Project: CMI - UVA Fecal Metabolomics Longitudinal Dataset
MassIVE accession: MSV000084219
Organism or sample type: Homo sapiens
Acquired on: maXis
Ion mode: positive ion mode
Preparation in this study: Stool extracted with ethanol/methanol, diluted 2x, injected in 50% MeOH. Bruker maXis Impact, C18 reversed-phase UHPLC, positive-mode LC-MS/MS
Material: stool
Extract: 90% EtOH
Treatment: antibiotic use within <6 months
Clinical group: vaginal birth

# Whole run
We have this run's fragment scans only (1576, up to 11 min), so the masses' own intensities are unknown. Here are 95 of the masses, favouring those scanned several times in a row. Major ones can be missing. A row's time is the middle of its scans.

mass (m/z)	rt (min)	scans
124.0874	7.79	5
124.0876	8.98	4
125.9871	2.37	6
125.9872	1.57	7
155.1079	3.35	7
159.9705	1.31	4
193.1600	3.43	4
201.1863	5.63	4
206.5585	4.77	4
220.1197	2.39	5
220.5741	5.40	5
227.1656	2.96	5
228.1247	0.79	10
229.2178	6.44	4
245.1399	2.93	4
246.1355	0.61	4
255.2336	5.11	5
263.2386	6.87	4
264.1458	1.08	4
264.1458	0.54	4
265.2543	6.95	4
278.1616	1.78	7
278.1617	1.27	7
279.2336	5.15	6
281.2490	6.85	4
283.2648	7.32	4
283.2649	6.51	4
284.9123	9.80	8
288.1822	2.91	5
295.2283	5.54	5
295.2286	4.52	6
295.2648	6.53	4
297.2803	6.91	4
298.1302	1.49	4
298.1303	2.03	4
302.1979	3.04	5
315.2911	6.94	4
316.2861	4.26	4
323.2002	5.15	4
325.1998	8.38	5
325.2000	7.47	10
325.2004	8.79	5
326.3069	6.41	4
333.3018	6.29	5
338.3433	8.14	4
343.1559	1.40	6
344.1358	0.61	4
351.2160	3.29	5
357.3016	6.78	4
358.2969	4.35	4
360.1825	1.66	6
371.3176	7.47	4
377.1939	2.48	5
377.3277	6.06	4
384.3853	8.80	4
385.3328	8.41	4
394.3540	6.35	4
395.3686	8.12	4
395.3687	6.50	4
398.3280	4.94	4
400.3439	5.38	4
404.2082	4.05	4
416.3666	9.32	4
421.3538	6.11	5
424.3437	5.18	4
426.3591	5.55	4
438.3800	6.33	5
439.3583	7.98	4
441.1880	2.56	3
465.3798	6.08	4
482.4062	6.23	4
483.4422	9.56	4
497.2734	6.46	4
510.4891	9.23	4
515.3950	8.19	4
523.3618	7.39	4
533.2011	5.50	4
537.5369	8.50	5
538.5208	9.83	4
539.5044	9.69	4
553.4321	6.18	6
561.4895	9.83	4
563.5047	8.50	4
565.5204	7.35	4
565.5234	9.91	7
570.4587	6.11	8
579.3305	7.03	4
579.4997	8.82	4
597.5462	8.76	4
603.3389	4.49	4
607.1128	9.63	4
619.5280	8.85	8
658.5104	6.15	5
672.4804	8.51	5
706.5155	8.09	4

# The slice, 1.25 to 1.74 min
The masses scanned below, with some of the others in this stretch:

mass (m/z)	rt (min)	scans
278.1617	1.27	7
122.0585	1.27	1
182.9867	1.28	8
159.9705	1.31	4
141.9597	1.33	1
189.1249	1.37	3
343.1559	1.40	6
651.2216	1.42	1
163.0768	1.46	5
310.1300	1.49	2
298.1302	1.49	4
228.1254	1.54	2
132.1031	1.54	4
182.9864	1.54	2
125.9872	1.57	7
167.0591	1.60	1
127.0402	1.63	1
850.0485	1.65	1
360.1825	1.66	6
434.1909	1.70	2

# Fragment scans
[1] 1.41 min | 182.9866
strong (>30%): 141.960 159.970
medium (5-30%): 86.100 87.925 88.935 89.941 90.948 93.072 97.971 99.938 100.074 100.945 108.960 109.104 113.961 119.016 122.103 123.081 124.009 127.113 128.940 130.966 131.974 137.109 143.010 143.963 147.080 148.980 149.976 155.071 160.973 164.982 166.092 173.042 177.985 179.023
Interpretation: Likely inorganic or metal-containing ion. (p = 0.65)

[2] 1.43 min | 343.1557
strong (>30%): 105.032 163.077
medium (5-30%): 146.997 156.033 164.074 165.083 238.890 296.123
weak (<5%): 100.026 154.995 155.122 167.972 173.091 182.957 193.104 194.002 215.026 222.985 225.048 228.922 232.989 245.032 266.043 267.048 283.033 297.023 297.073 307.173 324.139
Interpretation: Likely Di(propylene glycol) dibenzoate, CC(COCC(C)OC(=O)c1ccccc1)OC(=O)c1ccccc1 or a close isomer (C20H22O5, [M+H]+). This scan alone may not settle the call. (p = 0.71).
Ranked candidates for C20H22O5 [M+H]+: Di(propylene glycol) dibenzoate, CC(COCC(C)OC(=O)c1ccccc1)OC(=O)c1ccccc1: 0.47 | 3-(2-benzoyloxypropoxy)propyl benzoate, CC(COCCCOC(=O)c1ccccc1)OC(=O)c1ccccc1: 0.12 | 2-(2-benzoyloxypropoxy)propyl benzoate, CC(COC(=O)c1ccccc1)OCC(C)OC(=O)c1ccccc1: 0.10 | 3-(3-benzoyloxypropoxy)propyl benzoate, O=C(OCCCOCCCOC(=O)c1ccccc1)c1ccccc1: 0.07 | other: 0.24
Peaks: 163.077 C10H11O2+

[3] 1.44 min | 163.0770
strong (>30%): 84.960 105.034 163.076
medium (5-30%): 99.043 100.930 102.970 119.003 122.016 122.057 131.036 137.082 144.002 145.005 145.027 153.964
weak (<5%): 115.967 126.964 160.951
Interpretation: Ion formula C10H11O2+; adduct and structure open. Possibly formed in the source.

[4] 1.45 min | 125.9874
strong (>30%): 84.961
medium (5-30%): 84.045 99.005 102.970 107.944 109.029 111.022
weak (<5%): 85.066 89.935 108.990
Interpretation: Reads as calcium adduct ion (CaC3H4NO2+). (p = 0.65)

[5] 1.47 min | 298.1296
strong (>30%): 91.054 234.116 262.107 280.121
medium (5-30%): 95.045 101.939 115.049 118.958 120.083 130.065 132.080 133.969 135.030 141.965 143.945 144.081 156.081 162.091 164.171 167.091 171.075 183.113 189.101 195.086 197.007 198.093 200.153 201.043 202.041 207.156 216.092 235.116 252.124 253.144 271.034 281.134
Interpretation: Best ion formula, uncertain: C14H20NO6+.

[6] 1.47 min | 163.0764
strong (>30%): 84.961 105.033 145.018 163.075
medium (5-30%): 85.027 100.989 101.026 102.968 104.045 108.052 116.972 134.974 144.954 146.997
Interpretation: Ion formula C10H11O2+; adduct and structure open. Possibly formed in the source.

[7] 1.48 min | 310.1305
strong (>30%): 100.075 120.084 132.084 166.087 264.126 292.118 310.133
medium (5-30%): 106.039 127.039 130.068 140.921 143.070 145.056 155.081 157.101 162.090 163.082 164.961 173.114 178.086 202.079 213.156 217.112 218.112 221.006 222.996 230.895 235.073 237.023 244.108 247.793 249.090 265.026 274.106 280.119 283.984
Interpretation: Losses from the precursor: CH2O to 280.119, CH2O2 to 264.126. Formula: undetermined. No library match.

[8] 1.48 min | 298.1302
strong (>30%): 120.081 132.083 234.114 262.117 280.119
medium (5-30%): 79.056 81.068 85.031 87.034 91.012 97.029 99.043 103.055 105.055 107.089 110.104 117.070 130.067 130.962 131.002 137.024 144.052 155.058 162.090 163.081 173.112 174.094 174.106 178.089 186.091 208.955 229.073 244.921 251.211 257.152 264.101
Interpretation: Best ion formula, uncertain: C14H20NO6+. (p = 0.84).
Peaks: 97.029 C5H5O2+ | 103.055 C8H7+ | 105.055 C4H9O3+ | 117.070 C9H9+ | 120.081 C8H10N+ | 137.024 C7H5O3+ | 155.058 C7H9NO3+• | 234.114 C13H16NO3+ (loss of CH2O2 + H2O) | 264.101 C14H16O5+• | 280.119 C14H18NO5+ (loss of H2O)

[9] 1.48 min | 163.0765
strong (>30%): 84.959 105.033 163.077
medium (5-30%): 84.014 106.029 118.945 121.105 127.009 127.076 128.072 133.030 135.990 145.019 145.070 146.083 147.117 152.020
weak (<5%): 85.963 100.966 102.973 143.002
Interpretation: Best ion formula, uncertain: C10H11O2+. This scan alone may not settle the call. Much of the strong signal is not assigned to this ion.

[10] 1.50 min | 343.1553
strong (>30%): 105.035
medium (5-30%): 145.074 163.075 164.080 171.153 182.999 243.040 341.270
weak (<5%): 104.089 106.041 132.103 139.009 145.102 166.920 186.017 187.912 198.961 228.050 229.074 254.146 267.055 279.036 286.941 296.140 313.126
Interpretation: Likely Di(propylene glycol) dibenzoate, CC(COCC(C)OC(=O)c1ccccc1)OC(=O)c1ccccc1 or a close isomer (C20H22O5, [M+H]+). (p = 0.74). Likely class: Benzene and substituted derivatives.
Ranked candidates for C20H22O5 [M+H]+: Di(propylene glycol) dibenzoate, CC(COCC(C)OC(=O)c1ccccc1)OC(=O)c1ccccc1: 0.45 | 2-(2-benzoyloxypropoxy)propyl benzoate, CC(COC(=O)c1ccccc1)OCC(C)OC(=O)c1ccccc1: 0.06 | 3-(2-benzoyloxypropoxy)propyl benzoate, CC(COCCCOC(=O)c1ccccc1)OC(=O)c1ccccc1: 0.03 | other: 0.46
Peaks: 105.035 C7H5O+

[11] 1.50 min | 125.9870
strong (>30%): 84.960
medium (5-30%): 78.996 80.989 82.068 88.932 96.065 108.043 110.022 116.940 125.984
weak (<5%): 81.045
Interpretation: Likely inorganic or metal-containing ion. This scan alone may not settle the call. (p = 0.78)

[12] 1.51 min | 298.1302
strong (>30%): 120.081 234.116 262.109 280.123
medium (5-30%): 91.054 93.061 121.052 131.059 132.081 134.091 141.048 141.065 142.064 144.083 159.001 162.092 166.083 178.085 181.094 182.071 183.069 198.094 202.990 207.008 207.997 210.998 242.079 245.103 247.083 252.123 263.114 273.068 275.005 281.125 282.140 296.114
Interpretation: Ion formula C14H20NO6+; adduct and structure open. This scan alone may not settle the call.

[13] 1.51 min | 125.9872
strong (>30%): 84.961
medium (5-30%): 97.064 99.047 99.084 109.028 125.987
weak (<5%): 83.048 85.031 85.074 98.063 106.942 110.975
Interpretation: Likely inorganic or metal-containing ion. (p = 0.80)

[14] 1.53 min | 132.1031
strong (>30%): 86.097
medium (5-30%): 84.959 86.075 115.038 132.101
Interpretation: Ion C6H14NO2+, likely [M+H]+ of C6H13NO2; structure open. (p = 0.77). Likely class: Carboxylic acids and derivatives.
Ranked candidates for C6H13NO2 [M+H]+: Leucine, CC(C)CC(N)C(=O)O: 0.27 | Isoleucine, CCC(C)C(N)C(=O)O: 0.04 | other: 0.69
Peaks: 86.097 C5H12N+ (loss of CH2O2)

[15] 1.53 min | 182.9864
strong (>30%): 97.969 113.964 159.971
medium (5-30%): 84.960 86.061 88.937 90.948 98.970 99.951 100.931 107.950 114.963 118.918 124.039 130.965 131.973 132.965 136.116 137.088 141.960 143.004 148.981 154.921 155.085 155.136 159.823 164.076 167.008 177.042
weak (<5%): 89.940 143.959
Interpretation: Likely inorganic or metal-containing ion. (p = 0.65)

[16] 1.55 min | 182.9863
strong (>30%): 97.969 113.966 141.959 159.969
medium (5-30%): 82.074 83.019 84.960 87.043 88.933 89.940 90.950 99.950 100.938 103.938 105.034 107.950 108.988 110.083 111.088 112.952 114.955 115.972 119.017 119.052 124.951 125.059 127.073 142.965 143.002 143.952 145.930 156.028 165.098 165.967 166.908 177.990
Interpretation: Likely inorganic or metal-containing ion. (p = 0.65)

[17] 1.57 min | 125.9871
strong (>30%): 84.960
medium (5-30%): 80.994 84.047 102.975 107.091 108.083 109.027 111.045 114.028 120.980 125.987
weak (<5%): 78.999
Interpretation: Reads as calcium adduct ion (CaC3H4NO2+). (p = 0.65)

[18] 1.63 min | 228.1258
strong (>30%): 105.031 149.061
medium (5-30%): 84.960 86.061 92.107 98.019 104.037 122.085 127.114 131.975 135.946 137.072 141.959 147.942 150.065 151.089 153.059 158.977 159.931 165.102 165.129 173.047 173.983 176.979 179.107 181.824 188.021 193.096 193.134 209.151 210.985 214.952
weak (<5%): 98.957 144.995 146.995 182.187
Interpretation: Low-mass fragments fit 165.129 C11H17O+, 86.061 C4H8NO+. Formula: undetermined. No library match.

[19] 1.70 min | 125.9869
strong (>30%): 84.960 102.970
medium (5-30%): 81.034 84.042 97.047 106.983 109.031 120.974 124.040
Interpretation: Reads as calcium adduct ion (CaC3H4NO2+). (p = 0.65)

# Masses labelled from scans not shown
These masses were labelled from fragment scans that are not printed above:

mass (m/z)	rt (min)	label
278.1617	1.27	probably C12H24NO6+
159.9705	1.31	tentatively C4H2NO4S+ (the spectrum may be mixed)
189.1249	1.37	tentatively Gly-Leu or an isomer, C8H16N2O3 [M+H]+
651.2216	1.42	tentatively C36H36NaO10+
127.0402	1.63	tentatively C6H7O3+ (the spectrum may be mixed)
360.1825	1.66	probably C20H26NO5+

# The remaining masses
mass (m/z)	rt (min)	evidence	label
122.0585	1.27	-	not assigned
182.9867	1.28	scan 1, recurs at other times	probably an inorganic or metal-containing ion (perhaps background, or a peak's tail)
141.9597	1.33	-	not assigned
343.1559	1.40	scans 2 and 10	likely Di(propylene glycol) dibenzoate or an isomer, C20H22O5 [M+H]+, usually a lab contaminant
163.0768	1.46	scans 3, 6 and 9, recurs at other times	probably C10H11O2+ (perhaps background, or a peak's tail)
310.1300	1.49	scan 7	not assigned
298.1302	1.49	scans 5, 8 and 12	tentatively C14H20NO6+
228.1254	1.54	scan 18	not assigned
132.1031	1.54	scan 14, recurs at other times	probably C6H13NO2 [M+H]+ (perhaps background, or a peak's tail)
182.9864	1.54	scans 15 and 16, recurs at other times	probably an inorganic or metal-containing ion (perhaps background, or a peak's tail)
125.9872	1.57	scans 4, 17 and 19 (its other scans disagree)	probably a calcium adduct ion
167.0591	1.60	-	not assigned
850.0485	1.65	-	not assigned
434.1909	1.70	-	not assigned